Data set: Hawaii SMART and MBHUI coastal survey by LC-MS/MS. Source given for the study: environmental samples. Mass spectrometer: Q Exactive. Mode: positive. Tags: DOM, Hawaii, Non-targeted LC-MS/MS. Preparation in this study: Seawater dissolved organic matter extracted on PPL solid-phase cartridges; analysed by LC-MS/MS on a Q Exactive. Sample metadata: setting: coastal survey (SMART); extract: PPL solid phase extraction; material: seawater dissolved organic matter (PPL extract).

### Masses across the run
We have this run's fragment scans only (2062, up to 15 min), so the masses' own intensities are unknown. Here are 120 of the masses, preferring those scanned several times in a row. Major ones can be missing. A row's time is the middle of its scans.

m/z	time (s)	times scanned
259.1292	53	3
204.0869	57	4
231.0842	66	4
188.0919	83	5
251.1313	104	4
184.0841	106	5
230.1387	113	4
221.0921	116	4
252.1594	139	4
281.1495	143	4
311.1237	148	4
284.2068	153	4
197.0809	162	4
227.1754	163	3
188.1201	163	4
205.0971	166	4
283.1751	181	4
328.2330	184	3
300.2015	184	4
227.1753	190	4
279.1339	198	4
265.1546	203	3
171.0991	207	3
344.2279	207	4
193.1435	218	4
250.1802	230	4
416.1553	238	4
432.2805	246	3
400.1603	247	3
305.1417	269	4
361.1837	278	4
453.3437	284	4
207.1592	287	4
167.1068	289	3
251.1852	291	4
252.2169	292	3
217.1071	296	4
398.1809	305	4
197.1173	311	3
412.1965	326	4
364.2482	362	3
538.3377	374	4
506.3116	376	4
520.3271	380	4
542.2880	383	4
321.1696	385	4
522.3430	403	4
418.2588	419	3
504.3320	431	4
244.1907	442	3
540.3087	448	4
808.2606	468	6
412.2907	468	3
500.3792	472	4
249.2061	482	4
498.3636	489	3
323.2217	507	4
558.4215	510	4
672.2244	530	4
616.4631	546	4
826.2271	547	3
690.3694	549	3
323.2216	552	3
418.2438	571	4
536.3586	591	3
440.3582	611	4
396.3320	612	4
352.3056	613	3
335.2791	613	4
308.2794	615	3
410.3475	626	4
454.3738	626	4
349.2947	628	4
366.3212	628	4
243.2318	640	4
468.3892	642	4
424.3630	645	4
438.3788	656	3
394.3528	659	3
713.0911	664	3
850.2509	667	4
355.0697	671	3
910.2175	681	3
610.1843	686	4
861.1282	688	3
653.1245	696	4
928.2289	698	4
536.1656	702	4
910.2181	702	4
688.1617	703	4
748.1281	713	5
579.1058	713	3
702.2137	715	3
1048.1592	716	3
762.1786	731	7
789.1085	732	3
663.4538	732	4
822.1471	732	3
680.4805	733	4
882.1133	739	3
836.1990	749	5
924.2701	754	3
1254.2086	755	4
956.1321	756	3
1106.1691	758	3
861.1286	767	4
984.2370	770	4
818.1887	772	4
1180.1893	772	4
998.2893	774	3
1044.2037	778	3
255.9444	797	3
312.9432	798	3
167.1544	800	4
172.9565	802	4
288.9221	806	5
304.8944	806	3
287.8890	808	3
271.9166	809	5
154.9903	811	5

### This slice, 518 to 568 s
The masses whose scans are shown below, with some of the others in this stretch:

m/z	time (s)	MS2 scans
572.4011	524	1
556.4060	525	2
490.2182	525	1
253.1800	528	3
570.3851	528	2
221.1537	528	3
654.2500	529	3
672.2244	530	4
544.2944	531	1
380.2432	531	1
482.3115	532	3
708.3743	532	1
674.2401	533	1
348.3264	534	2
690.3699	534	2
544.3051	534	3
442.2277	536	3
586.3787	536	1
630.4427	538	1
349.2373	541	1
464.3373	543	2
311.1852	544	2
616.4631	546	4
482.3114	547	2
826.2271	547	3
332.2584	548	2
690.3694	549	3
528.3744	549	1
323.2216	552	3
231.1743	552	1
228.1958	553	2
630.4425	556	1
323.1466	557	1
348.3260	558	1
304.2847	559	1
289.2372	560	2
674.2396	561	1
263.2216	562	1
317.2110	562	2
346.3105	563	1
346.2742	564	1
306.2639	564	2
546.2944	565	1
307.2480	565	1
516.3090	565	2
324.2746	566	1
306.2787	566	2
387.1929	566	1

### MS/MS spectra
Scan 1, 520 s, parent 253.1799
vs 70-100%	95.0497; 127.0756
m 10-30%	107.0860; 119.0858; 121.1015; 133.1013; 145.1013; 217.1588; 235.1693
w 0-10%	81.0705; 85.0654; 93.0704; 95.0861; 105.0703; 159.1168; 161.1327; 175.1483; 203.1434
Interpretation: Likely formula C15H24O3 ([M+H]+, ion C15H25O3+).
Peak formulas, by exact mass:
- 81.0705: C6H9+
- 85.0654: C5H9O+
- 93.0704: C7H9+
- 95.0497: C6H7O+
- 95.0861: C7H11+
- 105.0703: C8H9+
- 107.0860: C8H11+
- 119.0858: C9H11+
- 121.1015: C9H13+
- 127.0756: C7H11O2+
- 133.1013: C10H13+
- 159.1168: C12H15+
- 161.1327: C12H17+ (loss of C3H8O3)
- 175.1483: C13H19+ (loss of C2H6O3)
- 203.1434: C14H19O+
- 217.1588: C15H21O+ (loss of 2 H2O)
- 235.1693: C15H23O2+ (loss of H2O)

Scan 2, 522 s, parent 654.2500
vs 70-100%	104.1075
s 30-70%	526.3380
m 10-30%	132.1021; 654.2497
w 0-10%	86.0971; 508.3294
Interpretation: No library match. No formula scored well. Fragments with one fitting formula: 132.1021 C6H14NO2+, 104.1075 C5H14NO+. Commonly read as 104.1075 (choline), though other structures fit.

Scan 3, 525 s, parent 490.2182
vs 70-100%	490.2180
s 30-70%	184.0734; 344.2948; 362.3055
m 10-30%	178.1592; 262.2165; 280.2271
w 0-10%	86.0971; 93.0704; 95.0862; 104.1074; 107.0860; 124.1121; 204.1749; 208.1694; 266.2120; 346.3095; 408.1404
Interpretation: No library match. No formula scored well. Fragments with one fitting formula: 124.1121 C8H14N+, 107.0860 C8H11+, 104.1074 C5H14NO+, 95.0862 C7H11+, 93.0704 C7H9+, 86.0971 C5H12N+.

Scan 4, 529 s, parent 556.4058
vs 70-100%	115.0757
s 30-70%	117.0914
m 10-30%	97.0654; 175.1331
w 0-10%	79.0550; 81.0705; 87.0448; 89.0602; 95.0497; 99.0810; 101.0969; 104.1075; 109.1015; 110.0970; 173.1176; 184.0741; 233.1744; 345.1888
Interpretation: Likely formula C27H54O10 ([M+NH4]+, ion C27H58NO10+).
Peak formulas, by exact mass:
- 97.0654: C6H9O+
- 115.0757: C6H11O2+
- 117.0914: C6H13O2+
- 173.1176: C9H17O3+
- 175.1331: C9H19O3+

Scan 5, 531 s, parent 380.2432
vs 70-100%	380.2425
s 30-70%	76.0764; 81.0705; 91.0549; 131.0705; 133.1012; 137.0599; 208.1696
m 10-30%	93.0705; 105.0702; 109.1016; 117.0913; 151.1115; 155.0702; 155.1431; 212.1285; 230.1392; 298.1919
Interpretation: Composition C21H34NO5+; not identified further.
Peak formulas, by exact mass:
- 76.0764: C3H10NO+
- 81.0705: C6H9+
- 91.0549: C7H7+
- 93.0705: C7H9+
- 105.0702: C8H9+
- 109.1016: C8H13+
- 117.0913: C6H13O2+
- 131.0705: C6H11O3+
- 133.1012: C10H13+
- 137.0599: C8H9O2+
- 151.1115: C10H15O+
- 155.0702: C8H11O3+
- 155.1431: C10H19O+
- 208.1696: C13H22NO+
- 212.1285: C11H18NO3+
- 230.1392: C11H20NO4+
- 380.2425: C21H34NO5+ (precursor)

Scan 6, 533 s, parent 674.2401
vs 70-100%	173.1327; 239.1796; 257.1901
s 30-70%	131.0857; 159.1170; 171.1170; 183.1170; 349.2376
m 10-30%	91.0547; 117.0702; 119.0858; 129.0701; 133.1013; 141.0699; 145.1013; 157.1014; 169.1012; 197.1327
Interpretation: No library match. Ranked ion formulas (unconfirmed): C28H40N3O16+, score 0.16. Fragments with one fitting formula: 173.1327 C13H17+, 171.1170 C13H15+, 169.1012 C13H13+, 159.1170 C12H15+, 157.1014 C12H13+, 145.1013 C11H13+, 141.0699 C11H9+, 133.1013 C10H13+, 131.0857 C10H11+, 129.0701 C10H9+, 119.0858 C9H11+, 117.0702 C9H9+, 91.0547 C7H7+. Commonly read as 91.0547 (benzyl or tropylium), though other structures fit.

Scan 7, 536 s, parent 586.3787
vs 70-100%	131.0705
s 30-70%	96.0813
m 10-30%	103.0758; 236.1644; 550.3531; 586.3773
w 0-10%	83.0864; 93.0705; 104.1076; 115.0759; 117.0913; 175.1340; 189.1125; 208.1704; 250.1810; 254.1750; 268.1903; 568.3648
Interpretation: Best ion formula, uncertain: C27H56NO12+. A better scan would help confirm this.
Peak formulas, by exact mass:
- 103.0758: C5H11O2+
- 117.0913: C6H13O2+
- 131.0705: C6H11O3+
- 189.1125: C9H17O4+
- 236.1644: C14H22NO2+
- 250.1810: C15H24NO2+
- 254.1750: C14H24NO3+
- 586.3773: C27H56NO12+ (precursor)

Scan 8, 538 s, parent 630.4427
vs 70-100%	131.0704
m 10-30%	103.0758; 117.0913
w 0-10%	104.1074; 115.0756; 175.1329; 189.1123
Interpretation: Likely formula C30H60O12 ([M+NH4]+, ion C30H64NO12+).
Possible structures for C30H60O12 [M+NH4]+ (probability):
- CC(O)COC(C)COC(C)COC(C)COC(C)COC(C)COC(C)COC(C)COC(C)COC(C)C(=O)O (in silico), p=9%
- CC(O)COC(C)COC(C)COC(C)COC(C)COC(C)COC(C)COC(C)COC(C)COCCC(=O)O, p=6%
- none of these, p=85%
Peak formulas, by exact mass:
- 103.0758: C5H11O2+
- 117.0913: C6H13O2+
- 131.0704: C6H11O3+
- 175.1329: C9H19O3+

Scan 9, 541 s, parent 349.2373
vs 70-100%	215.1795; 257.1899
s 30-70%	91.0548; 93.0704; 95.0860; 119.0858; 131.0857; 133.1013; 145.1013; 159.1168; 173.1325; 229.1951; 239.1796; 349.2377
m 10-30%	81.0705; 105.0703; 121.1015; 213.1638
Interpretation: Composition C21H33O4+; not identified further.
Peak formulas, by exact mass:
- 81.0705: C6H9+
- 91.0548: C7H7+
- 93.0704: C7H9+
- 95.0860: C7H11+
- 105.0703: C8H9+
- 119.0858: C9H11+
- 121.1015: C9H13+
- 131.0857: C10H11+
- 133.1013: C10H13+
- 145.1013: C11H13+
- 159.1168: C12H15+
- 173.1325: C13H17+
- 213.1638: C16H21+
- 215.1795: C16H23+
- 229.1951: C17H25+
- 239.1796: C18H23+
- 257.1899: C18H25O+ (loss of C3H8O3)
- 349.2377: C21H33O4+ (precursor)

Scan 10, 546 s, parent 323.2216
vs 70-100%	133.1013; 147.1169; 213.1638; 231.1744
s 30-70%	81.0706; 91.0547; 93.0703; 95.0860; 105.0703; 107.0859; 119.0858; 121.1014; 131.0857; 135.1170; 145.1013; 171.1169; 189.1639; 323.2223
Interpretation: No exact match. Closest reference: Dihydrotestosterone, CC12CCC3C(CCC4CC(=O)CCC43C)C1CCC2O ([M+H]+ 291.2319), shifted by +31.9898 (+O2). Likely C19H30O4, observed as [M+H]+. Treat the relationship as a lead only.
Peak formulas, by exact mass:
- 81.0706: C6H9+
- 91.0547: C7H7+
- 93.0703: C7H9+
- 95.0860: C7H11+
- 105.0703: C8H9+
- 107.0859: C8H11+
- 119.0858: C9H11+
- 121.1014: C9H13+
- 131.0857: C10H11+
- 133.1013: C10H13+
- 135.1170: C10H15+
- 145.1013: C11H13+
- 147.1169: C11H15+
- 171.1169: C13H15+
- 189.1639: C14H21+
- 213.1638: C16H21+
- 323.2223: C19H31O4+ (precursor)

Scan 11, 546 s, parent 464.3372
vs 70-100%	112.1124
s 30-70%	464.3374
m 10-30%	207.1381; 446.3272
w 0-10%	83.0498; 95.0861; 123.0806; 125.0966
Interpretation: Best ion formula, uncertain: C27H46NO5+. Class: Steroids and steroid derivatives.
Peak formulas, by exact mass:
- 112.1124: C7H14N+
- 207.1381: C13H19O2+
- 446.3272: C27H44NO4+ (loss of H2O)
- 464.3374: C27H46NO5+ (precursor)

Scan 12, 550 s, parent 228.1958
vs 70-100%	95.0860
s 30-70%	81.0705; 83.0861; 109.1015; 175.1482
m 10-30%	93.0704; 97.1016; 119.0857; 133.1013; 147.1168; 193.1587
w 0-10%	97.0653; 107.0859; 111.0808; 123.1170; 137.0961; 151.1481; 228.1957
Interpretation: Composition C13H26NO2+; not identified further. Class: Fatty Acyls.
Peak formulas, by exact mass:
- 81.0705: C6H9+
- 83.0861: C6H11+
- 93.0704: C7H9+
- 95.0860: C7H11+
- 97.0653: C6H9O+
- 97.1016: C7H13+
- 107.0859: C8H11+
- 109.1015: C8H13+
- 111.0808: C7H11O+
- 119.0857: C9H11+
- 123.1170: C9H15+
- 133.1013: C10H13+
- 147.1168: C11H15+
- 151.1481: C11H19+ (loss of C2H7NO2)
- 175.1482: C13H19+ (loss of 2 H2O + NH3)
- 193.1587: C13H21O+ (loss of H2O + NH3)
- 228.1957: C13H26NO2+ (precursor)

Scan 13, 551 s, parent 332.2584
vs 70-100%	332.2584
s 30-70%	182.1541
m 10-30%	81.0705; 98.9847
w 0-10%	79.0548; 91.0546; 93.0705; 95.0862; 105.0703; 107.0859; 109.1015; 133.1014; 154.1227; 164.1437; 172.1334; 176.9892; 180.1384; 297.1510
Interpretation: Composition C21H34NO2+; not identified further.
Peak formulas, by exact mass:
- 79.0548: C6H7+
- 81.0705: C6H9+
- 109.1015: C8H13+
- 154.1227: C9H16NO+
- 180.1384: C11H18NO+
- 182.1541: C11H20NO+
- 332.2584: C21H34NO2+ (precursor)

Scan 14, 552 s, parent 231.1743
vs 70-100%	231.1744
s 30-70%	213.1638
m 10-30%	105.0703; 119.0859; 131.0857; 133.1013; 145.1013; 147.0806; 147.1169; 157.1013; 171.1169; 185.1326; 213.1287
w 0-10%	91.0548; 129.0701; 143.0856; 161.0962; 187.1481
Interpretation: Composition C16H23O+; not identified further.
Peak formulas, by exact mass:
- 91.0548: C7H7+
- 105.0703: C8H9+
- 119.0859: C9H11+
- 129.0701: C10H9+
- 131.0857: C10H11+
- 133.1013: C10H13+ (loss of C6H10O)
- 143.0856: C11H11+ (loss of C5H12O)
- 145.1013: C11H13+ (loss of C5H10O)
- 147.0806: C10H11O+ (loss of C6H12)
- 147.1169: C11H15+ (loss of C5H8O)
- 157.1013: C12H13+ (loss of C4H10O)
- 161.0962: C11H13O+ (loss of C5H10)
- 171.1169: C13H15+ (loss of C3H8O)
- 185.1326: C14H17+ (loss of C2H6O)
- 187.1481: C14H19+ (loss of C2H4O)
- 213.1638: C16H21+ (loss of H2O)
- 231.1744: C16H23O+ (precursor)

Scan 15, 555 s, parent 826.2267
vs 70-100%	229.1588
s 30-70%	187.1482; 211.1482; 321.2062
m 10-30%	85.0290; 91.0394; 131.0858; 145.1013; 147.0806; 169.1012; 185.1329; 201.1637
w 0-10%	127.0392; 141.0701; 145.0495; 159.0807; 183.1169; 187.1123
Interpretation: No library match. No formula scored well. Fragments with one fitting formula: 169.1012 C13H13+, 145.1013 C11H13+, 141.0701 C11H9+, 131.0858 C10H11+, 127.0392 C6H7O3+, 91.0394 C3H7O3+, 85.0290 C4H5O2+.

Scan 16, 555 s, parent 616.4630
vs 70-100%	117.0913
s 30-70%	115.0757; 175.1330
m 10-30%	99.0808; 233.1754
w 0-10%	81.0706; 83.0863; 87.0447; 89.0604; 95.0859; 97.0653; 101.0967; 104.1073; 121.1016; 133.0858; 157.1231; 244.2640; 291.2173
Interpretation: [M+NH4]+ of C30H62O11: PPG (10), CC(O)COC(C)COC(C)COC(C)COC(C)COC(C)COC(C)COC(C)COC(C)COC(C)CO, or an isomer much like it. Class: Organooxygen compounds.
Possible structures for C30H62O11 [M+NH4]+ (probability):
- PPG (10), CC(O)COC(C)COC(C)COC(C)COC(C)COC(C)COC(C)COC(C)COC(C)COC(C)CO, p=47%
- CC(O)COC(C)COC(C)COC(C)COC(C)COCC(C)OCC(C)OCC(C)OCC(C)OCC(C)O, p=10%
- none of these, p=43%
Peak formulas, by exact mass:
- 81.0706: C6H9+
- 97.0653: C6H9O+
- 99.0808: C6H11O+
- 101.0967: C6H13O+
- 115.0757: C6H11O2+
- 117.0913: C6H13O2+
- 175.1330: C9H19O3+
- 233.1754: C12H25O4+
- 291.2173: C15H31O5+

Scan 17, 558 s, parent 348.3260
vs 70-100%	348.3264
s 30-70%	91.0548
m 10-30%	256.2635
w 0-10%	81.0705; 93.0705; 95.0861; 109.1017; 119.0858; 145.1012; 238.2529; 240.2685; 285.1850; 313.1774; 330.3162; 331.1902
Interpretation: Composition C23H42NO+; not identified further. Class: Benzene and substituted derivatives.
Peak formulas, by exact mass:
- 91.0548: C7H7+
- 119.0858: C9H11+
- 238.2529: C16H32N+
- 240.2685: C16H34N+
- 256.2635: C16H34NO+ (loss of C7H8)
- 348.3264: C23H42NO+ (precursor)

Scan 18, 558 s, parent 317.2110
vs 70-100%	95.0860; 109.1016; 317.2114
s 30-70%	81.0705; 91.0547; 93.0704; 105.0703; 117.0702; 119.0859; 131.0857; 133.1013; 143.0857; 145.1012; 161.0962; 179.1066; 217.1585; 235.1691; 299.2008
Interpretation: Composition C20H29O3+; not identified further.
Peak formulas, by exact mass:
- 81.0705: C6H9+
- 91.0547: C7H7+
- 93.0704: C7H9+
- 95.0860: C7H11+
- 105.0703: C8H9+
- 109.1016: C8H13+
- 117.0702: C9H9+
- 119.0859: C9H11+
- 131.0857: C10H11+
- 133.1013: C10H13+
- 143.0857: C11H11+
- 145.1012: C11H13+
- 161.0962: C11H13O+
- 179.1066: C11H15O2+
- 217.1585: C15H21O+
- 235.1691: C15H23O2+ (loss of C5H6O)
- 299.2008: C20H27O2+ (loss of H2O)
- 317.2114: C20H29O3+ (precursor)

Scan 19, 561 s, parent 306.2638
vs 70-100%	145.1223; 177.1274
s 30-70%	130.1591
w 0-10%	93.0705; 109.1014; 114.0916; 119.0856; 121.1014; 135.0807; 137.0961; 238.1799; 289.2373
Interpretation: Best ion formula, uncertain: C16H36NO4+. This ion alone may not settle the call.
Peak formulas, by exact mass:
- 114.0916: C6H12NO+
- 121.1014: C9H13+
- 130.1591: C8H20N+
- 137.0961: C9H13O+
- 145.1223: C8H17O2+
- 289.2373: C16H33O4+ (loss of NH3)

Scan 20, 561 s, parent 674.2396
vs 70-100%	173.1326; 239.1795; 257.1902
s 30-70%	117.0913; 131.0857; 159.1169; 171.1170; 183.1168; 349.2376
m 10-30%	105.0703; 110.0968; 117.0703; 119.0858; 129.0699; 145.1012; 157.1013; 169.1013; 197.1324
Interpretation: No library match. Ranked ion formulas (unconfirmed): C40H36NO9+, score 0.22. Fragments with one fitting formula: 173.1326 C13H17+, 171.1170 C13H15+, 169.1013 C13H13+, 159.1169 C12H15+, 157.1013 C12H13+, 145.1012 C11H13+, 131.0857 C10H11+, 129.0699 C10H9+, 119.0858 C9H11+, 117.0913 C6H13O2+, 117.0703 C9H9+, 110.0968 C7H12N+, 105.0703 C8H9+.

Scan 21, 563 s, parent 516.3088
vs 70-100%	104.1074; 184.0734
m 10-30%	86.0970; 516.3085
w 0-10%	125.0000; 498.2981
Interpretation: Fragments are those of a lysophosphatidylcholine. Mass fits LPC 18:4, C26H46NO7P, as [M+H]+.
Peak formulas, by exact mass:
- 86.0970: C5H12N+
- 104.1074: C5H14NO+
- 125.0000: C2H6O4P+
- 184.0734: C5H15NO4P+
- 498.2981: C26H45NO6P+ (loss of H2O)
- 516.3085: C26H47NO7P+ (precursor)

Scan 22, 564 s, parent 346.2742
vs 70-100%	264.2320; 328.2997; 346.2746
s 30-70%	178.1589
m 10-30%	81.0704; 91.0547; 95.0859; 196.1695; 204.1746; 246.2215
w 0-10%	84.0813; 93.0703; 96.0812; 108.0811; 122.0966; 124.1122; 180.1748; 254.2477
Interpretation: Composition C22H36NO2+; not identified further.

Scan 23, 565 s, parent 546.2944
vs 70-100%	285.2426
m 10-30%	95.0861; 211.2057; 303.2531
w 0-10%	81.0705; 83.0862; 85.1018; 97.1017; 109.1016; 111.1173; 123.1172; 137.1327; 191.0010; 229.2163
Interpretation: A weak lead: SQMG 14:0, C23H44O11S, [M+NH4]+.
Peak formulas, by exact mass:
- 81.0705: C6H9+
- 85.1018: C6H13+
- 95.0861: C7H11+
- 97.1017: C7H13+
- 109.1016: C8H13+
- 111.1173: C8H15+
- 123.1172: C9H15+
- 211.2057: C14H27O+
- 229.2163: C14H29O2+
- 285.2426: C17H33O3+
- 303.2531: C17H35O4+

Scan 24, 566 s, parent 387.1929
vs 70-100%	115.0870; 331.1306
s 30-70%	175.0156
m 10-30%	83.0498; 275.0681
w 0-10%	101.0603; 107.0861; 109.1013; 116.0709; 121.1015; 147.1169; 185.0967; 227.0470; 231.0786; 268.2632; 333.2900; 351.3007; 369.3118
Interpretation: Best ion formula, uncertain: C21H27N2O5+. A better scan would help confirm this.
Peak formulas, by exact mass:
- 83.0498: C5H7O+
- 101.0603: C5H9O2+
- 115.0870: C5H11N2O+
- 116.0709: C5H10NO2+
- 185.0967: C13H13O+
- 331.1306: C17H19N2O5+ (loss of C4H8)

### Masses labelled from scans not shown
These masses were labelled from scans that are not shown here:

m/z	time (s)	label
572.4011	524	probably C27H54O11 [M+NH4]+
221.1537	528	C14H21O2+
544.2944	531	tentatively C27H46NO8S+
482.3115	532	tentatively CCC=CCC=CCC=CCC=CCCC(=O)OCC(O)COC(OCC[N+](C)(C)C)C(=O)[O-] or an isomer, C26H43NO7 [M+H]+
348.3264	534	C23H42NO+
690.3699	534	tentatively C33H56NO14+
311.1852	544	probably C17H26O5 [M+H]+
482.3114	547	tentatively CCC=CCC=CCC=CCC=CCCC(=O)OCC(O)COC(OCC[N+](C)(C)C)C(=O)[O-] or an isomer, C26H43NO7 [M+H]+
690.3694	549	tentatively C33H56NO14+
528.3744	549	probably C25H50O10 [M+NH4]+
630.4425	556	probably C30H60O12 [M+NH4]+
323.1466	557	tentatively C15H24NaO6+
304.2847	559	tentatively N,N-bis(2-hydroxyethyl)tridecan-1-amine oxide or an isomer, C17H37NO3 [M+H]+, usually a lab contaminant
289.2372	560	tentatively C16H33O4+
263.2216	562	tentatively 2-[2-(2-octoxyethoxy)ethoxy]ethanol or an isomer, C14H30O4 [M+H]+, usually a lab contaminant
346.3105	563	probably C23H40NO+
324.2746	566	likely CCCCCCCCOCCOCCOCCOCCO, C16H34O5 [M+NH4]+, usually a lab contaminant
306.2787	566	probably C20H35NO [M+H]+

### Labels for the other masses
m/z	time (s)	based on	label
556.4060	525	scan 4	probably C27H54O10 [M+NH4]+
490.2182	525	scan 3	unassigned
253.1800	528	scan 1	probably C15H24O3 [M+H]+
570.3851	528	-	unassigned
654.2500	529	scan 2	unassigned
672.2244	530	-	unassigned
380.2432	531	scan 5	C21H34NO5+
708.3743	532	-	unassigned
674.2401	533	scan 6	unassigned
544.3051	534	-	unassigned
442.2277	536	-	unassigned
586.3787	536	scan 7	tentatively C27H56NO12+
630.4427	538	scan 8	probably C30H60O12 [M+NH4]+
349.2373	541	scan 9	C21H33O4+
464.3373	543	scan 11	tentatively C27H46NO5+
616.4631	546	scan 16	PPG (10) or an isomer, C30H62O11 [M+NH4]+, usually a lab contaminant
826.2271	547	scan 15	unassigned
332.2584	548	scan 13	C21H34NO2+
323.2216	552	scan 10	probably C19H30O4 [M+H]+
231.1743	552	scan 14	C16H23O+
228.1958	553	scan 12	C13H26NO2+
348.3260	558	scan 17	C23H42NO+
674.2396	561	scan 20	unassigned
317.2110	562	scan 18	C20H29O3+
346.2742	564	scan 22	probably C22H36NO2+
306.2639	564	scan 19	tentatively C16H36NO4+
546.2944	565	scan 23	tentatively SQMG 14:0, C23H44O11S [M+NH4]+
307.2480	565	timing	probably [M+H]+ of the molecule that gives 324.2746 (likely CCCCCCCCOCCOCCOCCOCCO), usually a lab contaminant
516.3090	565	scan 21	LPC 18:4, C26H46NO7P [M+H]+
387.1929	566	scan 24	tentatively C21H27N2O5+

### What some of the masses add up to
- At 566 s, 2 masses probably come from one molecule, likely CCCCCCCCOCCOCCOCCOCCO (C16H34O5), usually a lab contaminant: 324.2746 [M+NH4]+ and 307.2480 [M+H]+.